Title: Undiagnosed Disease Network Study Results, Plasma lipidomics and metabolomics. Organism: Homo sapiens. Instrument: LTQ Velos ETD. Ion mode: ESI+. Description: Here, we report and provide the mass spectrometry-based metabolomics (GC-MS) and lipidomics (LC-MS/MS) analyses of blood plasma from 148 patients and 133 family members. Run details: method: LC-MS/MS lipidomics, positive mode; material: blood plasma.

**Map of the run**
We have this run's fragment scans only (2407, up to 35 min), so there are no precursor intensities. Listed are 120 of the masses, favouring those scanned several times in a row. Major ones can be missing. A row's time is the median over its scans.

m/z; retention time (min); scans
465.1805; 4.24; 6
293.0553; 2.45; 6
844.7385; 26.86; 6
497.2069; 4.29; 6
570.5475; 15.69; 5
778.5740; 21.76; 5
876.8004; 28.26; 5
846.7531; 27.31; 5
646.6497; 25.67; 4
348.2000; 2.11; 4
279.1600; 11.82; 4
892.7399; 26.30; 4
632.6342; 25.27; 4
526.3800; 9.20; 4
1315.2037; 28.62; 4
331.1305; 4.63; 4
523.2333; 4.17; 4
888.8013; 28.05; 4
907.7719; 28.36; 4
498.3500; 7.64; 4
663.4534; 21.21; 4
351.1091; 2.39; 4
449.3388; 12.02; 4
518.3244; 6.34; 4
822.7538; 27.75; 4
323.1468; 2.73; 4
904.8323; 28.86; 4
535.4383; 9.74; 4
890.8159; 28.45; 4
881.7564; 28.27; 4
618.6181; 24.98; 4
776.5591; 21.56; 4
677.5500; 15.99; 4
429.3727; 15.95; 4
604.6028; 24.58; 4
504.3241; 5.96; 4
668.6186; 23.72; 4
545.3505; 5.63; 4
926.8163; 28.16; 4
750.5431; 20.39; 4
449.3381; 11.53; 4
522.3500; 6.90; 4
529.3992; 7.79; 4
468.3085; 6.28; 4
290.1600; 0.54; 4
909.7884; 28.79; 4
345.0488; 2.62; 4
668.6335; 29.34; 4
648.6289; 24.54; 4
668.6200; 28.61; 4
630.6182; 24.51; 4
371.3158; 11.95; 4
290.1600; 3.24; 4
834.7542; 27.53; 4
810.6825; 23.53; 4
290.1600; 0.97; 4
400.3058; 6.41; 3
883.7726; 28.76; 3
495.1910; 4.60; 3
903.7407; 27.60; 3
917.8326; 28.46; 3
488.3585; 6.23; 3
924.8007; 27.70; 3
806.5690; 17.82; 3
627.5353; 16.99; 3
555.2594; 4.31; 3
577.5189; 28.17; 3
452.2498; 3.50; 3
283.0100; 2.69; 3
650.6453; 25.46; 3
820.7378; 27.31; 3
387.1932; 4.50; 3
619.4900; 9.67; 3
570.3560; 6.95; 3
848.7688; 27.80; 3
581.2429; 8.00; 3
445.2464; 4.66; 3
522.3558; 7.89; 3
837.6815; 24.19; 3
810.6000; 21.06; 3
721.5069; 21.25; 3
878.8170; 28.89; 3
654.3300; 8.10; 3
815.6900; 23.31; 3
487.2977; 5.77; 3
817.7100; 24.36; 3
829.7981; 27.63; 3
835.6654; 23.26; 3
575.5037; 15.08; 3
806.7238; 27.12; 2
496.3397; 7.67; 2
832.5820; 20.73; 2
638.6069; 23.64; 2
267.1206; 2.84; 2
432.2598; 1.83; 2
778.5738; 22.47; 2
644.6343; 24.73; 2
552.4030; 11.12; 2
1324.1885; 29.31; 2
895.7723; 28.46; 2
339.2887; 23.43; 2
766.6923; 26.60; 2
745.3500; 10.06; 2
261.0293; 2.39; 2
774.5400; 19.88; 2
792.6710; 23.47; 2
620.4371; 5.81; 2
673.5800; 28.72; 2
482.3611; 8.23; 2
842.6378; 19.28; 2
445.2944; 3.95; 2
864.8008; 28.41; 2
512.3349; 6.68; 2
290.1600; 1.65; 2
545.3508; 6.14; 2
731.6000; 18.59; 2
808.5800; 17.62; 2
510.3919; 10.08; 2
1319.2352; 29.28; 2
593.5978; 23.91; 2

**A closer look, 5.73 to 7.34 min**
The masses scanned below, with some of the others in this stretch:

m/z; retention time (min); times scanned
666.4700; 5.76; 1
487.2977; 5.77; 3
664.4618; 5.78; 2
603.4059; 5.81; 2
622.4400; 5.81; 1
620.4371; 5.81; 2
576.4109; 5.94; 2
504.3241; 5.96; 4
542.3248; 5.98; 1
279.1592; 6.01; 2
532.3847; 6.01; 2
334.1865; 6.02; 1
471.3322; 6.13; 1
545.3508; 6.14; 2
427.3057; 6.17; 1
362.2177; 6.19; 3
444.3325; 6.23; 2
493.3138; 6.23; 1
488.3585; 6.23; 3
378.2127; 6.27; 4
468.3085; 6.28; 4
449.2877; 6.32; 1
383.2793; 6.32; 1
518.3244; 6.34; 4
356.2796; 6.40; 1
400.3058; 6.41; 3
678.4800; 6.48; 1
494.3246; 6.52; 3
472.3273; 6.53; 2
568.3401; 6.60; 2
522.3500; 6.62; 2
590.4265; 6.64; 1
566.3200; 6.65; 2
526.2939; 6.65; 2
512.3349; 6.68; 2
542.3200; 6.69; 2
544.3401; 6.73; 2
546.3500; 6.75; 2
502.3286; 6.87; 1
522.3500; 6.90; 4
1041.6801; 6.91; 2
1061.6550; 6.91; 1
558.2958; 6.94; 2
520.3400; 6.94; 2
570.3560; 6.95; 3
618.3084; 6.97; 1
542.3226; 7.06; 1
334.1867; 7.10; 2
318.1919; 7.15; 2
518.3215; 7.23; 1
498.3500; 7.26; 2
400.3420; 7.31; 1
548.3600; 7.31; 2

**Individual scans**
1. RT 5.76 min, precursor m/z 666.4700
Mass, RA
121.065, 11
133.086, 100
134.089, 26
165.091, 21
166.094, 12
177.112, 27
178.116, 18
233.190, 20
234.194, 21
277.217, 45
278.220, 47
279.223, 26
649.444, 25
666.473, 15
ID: Likely formula C34H62O11 ([M+NH4]+, ion C34H66NO11+). What was isolated is the M+2 isotope of that ion. Estimated probability 0.79.

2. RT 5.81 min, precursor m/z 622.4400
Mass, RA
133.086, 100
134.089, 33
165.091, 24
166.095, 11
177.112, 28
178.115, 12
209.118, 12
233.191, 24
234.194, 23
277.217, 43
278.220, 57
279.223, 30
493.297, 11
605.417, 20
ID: By mass alone: 133.086 C6H13O3+.

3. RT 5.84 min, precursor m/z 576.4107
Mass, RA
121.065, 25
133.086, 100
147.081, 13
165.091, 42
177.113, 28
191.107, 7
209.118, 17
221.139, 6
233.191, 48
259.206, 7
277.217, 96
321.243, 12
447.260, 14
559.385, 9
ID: Tentatively Anapoe-X-114, CC(C)(C)CC(C)(C)c1ccc(OCCOCCOCCOCCOCCOCCOCCOCCO)cc1 (C30H54O9, [M+NH4]+). Estimated probability 0.61. Class: Benzene and substituted derivatives.
Peak assignments:
  121.065 C8H9O+
  133.086 C6H13O3+
  147.081 C10H11O+
  165.091 C10H13O2+
  177.113 C8H17O4+
  191.107 C12H15O2+
  209.118 C12H17O3+
  221.139 C10H21O5+
  233.191 C16H25O+
  259.206 C18H27O+
  277.217 C18H29O2+
  447.260 C22H39O9+
  559.385 C30H55O9+
Possible structures for C30H54O9 [M+NH4]+ (probability):
  Anapoe-X-114, CC(C)(C)CC(C)(C)c1ccc(OCCOCCOCCOCCOCCOCCOCCOCCO)cc1, p=0.61
  other, p=0.39

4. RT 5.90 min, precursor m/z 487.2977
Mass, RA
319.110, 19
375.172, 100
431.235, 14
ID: Tentatively CC(C)(C)c1cc2c(c(C(C)(C)C)c1)OP(=O)(O)Oc1c(cc(C(C)(C)C)cc1C(C)(C)C)C2 (C29H43O4P, [M+H]+). Estimated probability 0.54. Class: Organic phosphoric acids and derivatives.
Peak assignments:
  319.110 C17H20O4P+
  375.172 C21H28O4P+
  431.235 C25H36O4P+
Possible structures for C29H43O4P [M+H]+ (probability):
  CC(C)(C)c1cc2c(c(C(C)(C)C)c1)OP(=O)(O)Oc1c(cc(C(C)(C)C)cc1C(C)(C)C)C2, p=0.54
  CC(C)(C)c1ccc2c(C(C)(C)C)c1Cc1c(C(C)(C)C)ccc(c1C(C)(C)C)OP(=O)(O)O2, p=0.04
  COP1(=O)Oc2c(cc(C(C)(C)C)cc2C(C)(C)C)-c2cc(C(C)(C)C)cc(C(C)(C)C)c2O1, p=0.04
  CC(C)(C)c1cc2c(c(C(C)(C)C)c1)Cc1c(cc(C(C)(C)C)cc1C(C)(C)C)OP(=O)(O)O2, p=0.04
  other, p=0.34

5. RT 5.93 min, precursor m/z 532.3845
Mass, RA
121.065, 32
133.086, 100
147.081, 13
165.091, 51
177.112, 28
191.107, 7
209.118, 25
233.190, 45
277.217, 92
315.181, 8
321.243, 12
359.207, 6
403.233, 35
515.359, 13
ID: [M+NH4]+ of C28H50O8, probably CC(C)(C)CC(C)(C)c1ccc(OCCOCCOCCOCCOCCOCCOCCO)cc1. Estimated probability 0.74. Class: Benzene and substituted derivatives.
Peak assignments:
  121.065 C8H9O+
  147.081 C10H11O+
  165.091 C10H13O2+
  191.107 C12H15O2+
  209.118 C12H17O3+
  233.190 C16H25O+ (*CCOc1ccc(C(C)(C)CC(C)(C)C)cc1)
  277.217 C18H29O2+ (*CCOCCOc1ccc(C(C)(C)CC(C)(C)C)cc1)
  315.181 C16H27O6+
  359.207 C18H31O7+
  403.233 C20H35O8+ (*c1ccc(OCCOCCOCCOCCOCCOCCOCCO)cc1)
  515.359 C28H51O8+
Possible structures for C28H50O8 [M+NH4]+ (probability):
  CC(C)(C)CC(C)(C)c1ccc(OCCOCCOCCOCCOCCOCCOCCO)cc1, p=0.74
  other, p=0.26

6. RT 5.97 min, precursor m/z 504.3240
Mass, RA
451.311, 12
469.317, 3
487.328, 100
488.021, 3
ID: Best ion formula, uncertain: C29H47NO4P+. This ion alone may not settle the call. Some main peaks are unassigned, so the spectrum may be mixed.

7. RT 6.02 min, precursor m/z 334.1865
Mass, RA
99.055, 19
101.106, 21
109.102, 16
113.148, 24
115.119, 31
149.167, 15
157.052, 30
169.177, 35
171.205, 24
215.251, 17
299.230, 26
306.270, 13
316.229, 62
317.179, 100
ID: Best ion formula, uncertain: C15H28NO7+. A better scan would help confirm this. Some main peaks are unassigned, so the spectrum may be mixed.

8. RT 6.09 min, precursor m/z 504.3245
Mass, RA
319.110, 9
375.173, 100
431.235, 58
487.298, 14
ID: Best ion formula, uncertain: C29H47NO4P+. Estimated probability 0.59.
Peak assignments:
  319.110 C17H20O4P+
  375.173 C21H28O4P+
  431.235 C25H36O4P+
  487.298 C29H44O4P+
Possible structures for C29H43O4P [M+NH4]+ (probability):
  CC(C)(C)c1cc2c(c(C(C)(C)C)c1)OP(=O)(O)Oc1c(cc(C(C)(C)C)cc1C(C)(C)C)C2, p=0.47
  other, p=0.53

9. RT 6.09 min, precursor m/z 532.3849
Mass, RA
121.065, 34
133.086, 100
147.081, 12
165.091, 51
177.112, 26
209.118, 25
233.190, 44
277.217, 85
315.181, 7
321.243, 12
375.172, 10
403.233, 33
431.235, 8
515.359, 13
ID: [M+NH4]+ of C28H50O8, probably CC(C)(C)CC(C)(C)c1ccc(OCCOCCOCCOCCOCCOCCOCCO)cc1. Estimated probability 0.73. Class: Benzene and substituted derivatives.
Peak assignments:
  121.065 C8H9O+
  147.081 C10H11O+
  165.091 C10H13O2+
  209.118 C12H17O3+
  233.190 C16H25O+ (*CCOc1ccc(C(C)(C)CC(C)(C)C)cc1)
  277.217 C18H29O2+ (*CCOCCOc1ccc(C(C)(C)CC(C)(C)C)cc1)
  315.181 C16H27O6+
  403.233 C20H35O8+ (*c1ccc(OCCOCCOCCOCCOCCOCCOCCO)cc1)
  515.359 C28H51O8+
Possible structures for C28H50O8 [M+NH4]+ (probability):
  CC(C)(C)CC(C)(C)c1ccc(OCCOCCOCCOCCOCCOCCOCCO)cc1, p=0.73
  other, p=0.27

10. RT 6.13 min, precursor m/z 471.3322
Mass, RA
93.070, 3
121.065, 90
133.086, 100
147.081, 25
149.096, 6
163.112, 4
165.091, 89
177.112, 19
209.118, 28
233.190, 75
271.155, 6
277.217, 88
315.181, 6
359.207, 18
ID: Tentatively CC(C)(C)CC(C)(C)c1ccc(OCCOCCOCCOCCOCCOCCO)cc1 (C26H46O7, [M+H]+). Estimated probability 0.67. Class: Benzene and substituted derivatives.
Peak assignments:
  121.065 C8H9O+
  147.081 C10H11O+
  149.096 C10H13O+
  165.091 C10H13O2+
  209.118 C12H17O3+
  233.190 C16H25O+
  271.155 C14H23O5+
  277.217 C18H29O2+
  315.181 C16H27O6+
  359.207 C18H31O7+
Possible structures for C26H46O7 [M+H]+ (probability):
  CC(C)(C)CC(C)(C)c1ccc(OCCOCCOCCOCCOCCOCCO)cc1, p=0.67
  other, p=0.33

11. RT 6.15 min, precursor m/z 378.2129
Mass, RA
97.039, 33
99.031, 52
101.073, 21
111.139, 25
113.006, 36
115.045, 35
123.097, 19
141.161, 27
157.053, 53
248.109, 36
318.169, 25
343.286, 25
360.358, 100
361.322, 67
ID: By mass alone: 97.039 C4H5N2O+.

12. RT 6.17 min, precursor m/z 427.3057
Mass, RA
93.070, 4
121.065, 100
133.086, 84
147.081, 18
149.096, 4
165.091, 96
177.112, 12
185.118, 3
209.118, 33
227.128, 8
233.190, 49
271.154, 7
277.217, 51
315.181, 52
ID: Tentatively CC(C)(C)CC(C)(C)c1ccc(OCCOCCOCCOCCOCCO)cc1 (C24H42O6, [M+H]+). Estimated probability 0.69. Class: Benzene and substituted derivatives.
Peak assignments:
  121.065 C8H9O+
  147.081 C10H11O+
  165.091 C10H13O2+
  209.118 C12H17O3+
  227.128 C12H19O4+
  233.190 C16H25O+
  271.154 C14H23O5+
  277.217 C18H29O2+
  315.181 C16H27O6+
Possible structures for C24H42O6 [M+H]+ (probability):
  CC(C)(C)CC(C)(C)c1ccc(OCCOCCOCCOCCOCCO)cc1, p=0.69
  CCCCCC(C)(C)c1ccc(OCCOCCOCCOCCOCCO)cc1, p=0.04
  other, p=0.27

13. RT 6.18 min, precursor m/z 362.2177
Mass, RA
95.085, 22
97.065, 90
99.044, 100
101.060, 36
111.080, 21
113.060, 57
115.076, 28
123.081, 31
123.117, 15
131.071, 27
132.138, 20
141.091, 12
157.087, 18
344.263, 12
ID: Likely formula C17H28O7 ([M+NH4]+, ion C17H32NO7+). Estimated probability 0.79.
Peak assignments:
  95.085 C7H11+
  97.065 C6H9O+
  99.044 C5H7O2+
  101.060 C5H9O2+
  111.080 C7H11O+
  113.060 C6H9O2+
  115.076 C6H11O2+
  123.081 C8H11O+
  123.117 C9H15+
  131.071 C6H11O3+
  141.091 C8H13O2+
  157.087 C8H13O3+

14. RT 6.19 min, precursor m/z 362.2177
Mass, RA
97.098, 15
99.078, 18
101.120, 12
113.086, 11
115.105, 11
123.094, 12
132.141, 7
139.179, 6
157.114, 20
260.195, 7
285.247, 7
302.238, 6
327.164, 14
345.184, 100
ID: Ion formula C17H32NO7+; adduct and structure open. A better scan would help confirm this.

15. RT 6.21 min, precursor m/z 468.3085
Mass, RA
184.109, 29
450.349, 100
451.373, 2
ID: Best ion formula, uncertain: C22H47NO7P+. Some main peaks are unassigned, so the spectrum may be mixed.

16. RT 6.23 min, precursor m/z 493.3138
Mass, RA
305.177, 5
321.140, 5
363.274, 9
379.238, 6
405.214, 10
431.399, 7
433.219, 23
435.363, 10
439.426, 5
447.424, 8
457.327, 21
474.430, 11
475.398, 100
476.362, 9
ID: Ion formula C26H46NaO7+; adduct and structure open. This ion alone may not settle the call.

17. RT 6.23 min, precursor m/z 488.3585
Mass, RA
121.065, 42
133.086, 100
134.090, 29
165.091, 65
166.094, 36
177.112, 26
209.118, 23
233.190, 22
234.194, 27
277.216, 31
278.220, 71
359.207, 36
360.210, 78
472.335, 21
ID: Tentatively CC(C)(C)CC(C)(C)c1ccc(OCCOCCOCCOCCOCCOCCO)cc1 (C26H46O7, [M+NH4]+).

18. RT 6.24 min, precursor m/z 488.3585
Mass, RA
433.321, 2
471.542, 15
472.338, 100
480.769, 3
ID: [M+NH4]+ of C26H46O7, probably CC(C)(C)CC(C)(C)c1ccc(OCCOCCOCCOCCOCCOCCO)cc1. Estimated probability 0.73. Class: Benzene and substituted derivatives. A better scan would help confirm this.
Possible structures for C26H46O7 [M+NH4]+ (probability):
  CC(C)(C)CC(C)(C)c1ccc(OCCOCCOCCOCCOCCOCCO)cc1, p=0.73
  other, p=0.27

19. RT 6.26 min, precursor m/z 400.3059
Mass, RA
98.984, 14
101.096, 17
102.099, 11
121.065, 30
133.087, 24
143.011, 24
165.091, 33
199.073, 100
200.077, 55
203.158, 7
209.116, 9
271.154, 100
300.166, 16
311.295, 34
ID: Ion formula C22H42NO5+; adduct and structure open. Estimated probability 0.98. Class: Benzene and substituted derivatives.
Peak assignments:
  101.096 C6H13O+
  121.065 C8H9O+
  165.091 C10H13O2+
  271.154 C14H23O5+
  311.295 C20H39O2+

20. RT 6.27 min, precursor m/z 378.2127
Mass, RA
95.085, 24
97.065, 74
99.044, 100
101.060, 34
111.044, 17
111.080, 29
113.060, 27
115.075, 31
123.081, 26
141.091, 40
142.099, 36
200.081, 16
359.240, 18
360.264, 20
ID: Best ion formula, uncertain: C17H32NO8+. This spectrum alone may not be enough to confirm it. Estimated probability 0.67.
Peak assignments:
  95.085 C7H11+
  97.065 C6H9O+
  99.044 C5H7O2+
  101.060 C5H9O2+
  111.044 C6H7O2+
  111.080 C7H11O+
  113.060 C6H9O2+
  115.075 C6H11O2+
  123.081 C8H11O+
  141.091 C8H13O2+

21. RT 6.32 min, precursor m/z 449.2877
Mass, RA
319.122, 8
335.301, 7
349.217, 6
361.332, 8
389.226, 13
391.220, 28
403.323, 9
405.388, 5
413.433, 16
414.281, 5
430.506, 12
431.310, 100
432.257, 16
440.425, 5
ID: Ion formula C24H42NaO6+; adduct and structure open. This ion alone may not settle the call.

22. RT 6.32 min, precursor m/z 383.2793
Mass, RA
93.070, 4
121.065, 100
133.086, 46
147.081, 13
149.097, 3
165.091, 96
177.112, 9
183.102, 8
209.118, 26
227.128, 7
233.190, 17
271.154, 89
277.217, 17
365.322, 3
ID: [M+H]+ of C22H38O5, probably Triton X-45(n=4), CC(C)(C)CC(C)(C)c1ccc(OCCOCCOCCOCCO)cc1. Estimated probability 0.75. Class: Benzene and substituted derivatives.
Peak assignments:
  121.065 C8H9O+
  147.081 C10H11O+
  165.091 C10H13O2+
  183.102 C10H15O3+
  209.118 C12H17O3+
  227.128 C12H19O4+
  233.190 C16H25O+ (*CCOc1ccc(C(C)(C)CC(C)(C)C)cc1)
  271.154 C14H23O5+ (*c1ccc(OCCOCCOCCOCCO)cc1)
  277.217 C18H29O2+ (*CCOCCOc1ccc(C(C)(C)CC(C)(C)C)cc1)
Possible structures for C22H38O5 [M+H]+ (probability):
  Triton X-45(n=4), CC(C)(C)CC(C)(C)c1ccc(OCCOCCOCCOCCO)cc1, p=0.75
  other, p=0.25

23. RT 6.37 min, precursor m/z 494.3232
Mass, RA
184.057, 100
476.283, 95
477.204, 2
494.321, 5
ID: Best ion formula, uncertain: C24H49NO7P+. A better scan would help confirm this.

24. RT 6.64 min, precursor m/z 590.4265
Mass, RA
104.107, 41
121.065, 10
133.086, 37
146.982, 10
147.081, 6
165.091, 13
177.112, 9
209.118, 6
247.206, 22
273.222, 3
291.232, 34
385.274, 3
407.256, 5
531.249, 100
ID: Ion formula C31H60NO9+; adduct and structure open. Estimated probability 0.98. Class: Phenol ethers.
Peak assignments:
  121.065 C8H9O+
  147.081 C10H11O+
  165.091 C10H13O2+
  209.118 C12H17O3+
  247.206 C17H27O+
  291.232 C19H31O2+

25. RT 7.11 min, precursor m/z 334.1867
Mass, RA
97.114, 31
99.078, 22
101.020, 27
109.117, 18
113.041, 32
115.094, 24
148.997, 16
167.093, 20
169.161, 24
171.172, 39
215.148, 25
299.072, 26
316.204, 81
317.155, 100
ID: Best ion formula, uncertain: C15H28NO7+. A better scan would help confirm this.

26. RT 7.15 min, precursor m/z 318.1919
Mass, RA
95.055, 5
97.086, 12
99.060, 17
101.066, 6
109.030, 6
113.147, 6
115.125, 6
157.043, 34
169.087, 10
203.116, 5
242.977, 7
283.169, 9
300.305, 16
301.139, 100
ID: Ion formula C15H28NO6+; adduct and structure open. A better scan would help confirm this. Some main peaks are unassigned, so the spectrum may be mixed.

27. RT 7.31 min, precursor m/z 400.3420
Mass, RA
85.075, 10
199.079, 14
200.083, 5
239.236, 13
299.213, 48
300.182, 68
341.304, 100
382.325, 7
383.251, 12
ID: Ion formula C23H46NO4+; adduct and structure open.

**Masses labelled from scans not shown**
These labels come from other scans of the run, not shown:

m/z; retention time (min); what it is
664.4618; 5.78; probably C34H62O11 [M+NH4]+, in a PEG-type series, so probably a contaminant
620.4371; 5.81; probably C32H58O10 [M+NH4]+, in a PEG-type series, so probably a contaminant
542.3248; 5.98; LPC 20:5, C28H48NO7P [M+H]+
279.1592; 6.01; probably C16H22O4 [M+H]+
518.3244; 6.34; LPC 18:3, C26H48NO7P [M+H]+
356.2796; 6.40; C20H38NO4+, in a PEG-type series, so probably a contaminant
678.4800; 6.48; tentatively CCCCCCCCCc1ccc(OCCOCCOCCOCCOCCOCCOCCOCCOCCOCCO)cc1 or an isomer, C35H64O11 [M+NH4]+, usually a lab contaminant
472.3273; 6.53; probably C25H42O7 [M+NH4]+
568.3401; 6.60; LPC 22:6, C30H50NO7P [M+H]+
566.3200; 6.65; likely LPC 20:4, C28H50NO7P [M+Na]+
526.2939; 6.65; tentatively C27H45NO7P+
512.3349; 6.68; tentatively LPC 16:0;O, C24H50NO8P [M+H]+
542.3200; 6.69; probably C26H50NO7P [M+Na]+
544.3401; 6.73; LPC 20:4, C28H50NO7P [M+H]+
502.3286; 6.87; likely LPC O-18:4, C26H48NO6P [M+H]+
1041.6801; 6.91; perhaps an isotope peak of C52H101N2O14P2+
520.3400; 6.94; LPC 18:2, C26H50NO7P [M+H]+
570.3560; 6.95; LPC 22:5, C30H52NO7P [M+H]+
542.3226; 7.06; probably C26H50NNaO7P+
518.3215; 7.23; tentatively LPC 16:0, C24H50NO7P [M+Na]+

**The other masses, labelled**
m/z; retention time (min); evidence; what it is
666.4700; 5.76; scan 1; perhaps an isotope peak of C34H66NO11+
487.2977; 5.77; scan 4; tentatively CC(C)(C)c1cc2c(c(C(C)(C)C)c1)OP(=O)(O)Oc1c(cc(C(C)(C)C)cc1C(C)(C)C)C2, C29H43O4P [M+H]+, usually a lab contaminant
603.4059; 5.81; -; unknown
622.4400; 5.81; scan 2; unknown
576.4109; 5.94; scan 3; tentatively Anapoe-X-114, C30H54O9 [M+NH4]+, usually a lab contaminant
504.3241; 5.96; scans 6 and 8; tentatively C29H47NO4P+ (the spectrum may be mixed)
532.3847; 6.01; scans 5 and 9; likely CC(C)(C)CC(C)(C)c1ccc(OCCOCCOCCOCCOCCOCCOCCO)cc1, C28H50O8 [M+NH4]+, usually a lab contaminant
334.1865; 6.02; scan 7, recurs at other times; tentatively C15H28NO7+ (the spectrum may be mixed) (perhaps background, or a peak's tail)
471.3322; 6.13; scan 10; tentatively CC(C)(C)CC(C)(C)c1ccc(OCCOCCOCCOCCOCCOCCO)cc1, C26H46O7 [M+H]+, usually a lab contaminant
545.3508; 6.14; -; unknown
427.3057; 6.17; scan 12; tentatively CC(C)(C)CC(C)(C)c1ccc(OCCOCCOCCOCCOCCO)cc1, C24H42O6 [M+H]+, usually a lab contaminant
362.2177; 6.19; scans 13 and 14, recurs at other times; probably C17H28O7 [M+NH4]+ (perhaps background, or a peak's tail)
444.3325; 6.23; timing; probably [M+NH4]+ of the molecule that gives 427.3057 (tentatively CC(C)(C)CC(C)(C)c1ccc(OCCOCCOCCOCCOCCO)cc1), usually a lab contaminant
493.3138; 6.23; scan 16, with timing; probably [M+Na]+ of the molecule that gives 488.3585 (C26H46O7), usually a lab contaminant
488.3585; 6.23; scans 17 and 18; likely CC(C)(C)CC(C)(C)c1ccc(OCCOCCOCCOCCOCCOCCO)cc1, C26H46O7 [M+NH4]+, usually a lab contaminant
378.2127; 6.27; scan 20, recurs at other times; tentatively C17H32NO8+ (perhaps background, or a peak's tail)
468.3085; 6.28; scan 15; tentatively C22H47NO7P+ (the spectrum may be mixed)
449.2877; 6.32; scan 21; probably C24H42NaO6+
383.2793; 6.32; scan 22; likely Triton X-45(n=4), C22H38O5 [M+H]+, usually a lab contaminant
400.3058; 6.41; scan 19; C22H42NO5+, in a PEG-type series, so probably a contaminant
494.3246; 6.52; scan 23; tentatively C24H49NO7P+
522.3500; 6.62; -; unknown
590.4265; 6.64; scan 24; C31H60NO9+
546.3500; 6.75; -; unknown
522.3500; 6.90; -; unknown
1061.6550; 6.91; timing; probably [2M+Na]+ of the molecule that gives 520.3400 (LPC 18:2)
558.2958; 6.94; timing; probably [M+K]+ of the molecule that gives 520.3400 (LPC 18:2)
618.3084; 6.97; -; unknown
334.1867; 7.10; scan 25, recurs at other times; tentatively C15H28NO7+ (perhaps background, or a peak's tail)
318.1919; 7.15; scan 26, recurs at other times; probably C15H28NO6+ (the spectrum may be mixed) (perhaps background, or a peak's tail)
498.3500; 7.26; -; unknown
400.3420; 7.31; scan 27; probably C23H46NO4+
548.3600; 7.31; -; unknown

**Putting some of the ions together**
- At 6.17 min, 2 masses probably come from one molecule, tentatively CC(C)(C)CC(C)(C)c1ccc(OCCOCCOCCOCCOCCO)cc1 (C24H42O6), usually a lab contaminant: 427.3057 [M+H]+ and 444.3325 [M+NH4]+.
- At 6.23 min, 2 masses probably come from one molecule, likely CC(C)(C)CC(C)(C)c1ccc(OCCOCCOCCOCCOCCOCCO)cc1 (C26H46O7), usually a lab contaminant: 488.3585 [M+NH4]+ and 493.3138 [M+Na]+.
- At 6.94 min, 3 masses probably come from one molecule, LPC 18:2 (C26H50NO7P): 520.3400 [M+H]+, 558.2958 [M+K]+ and 1061.6550 [2M+Na]+.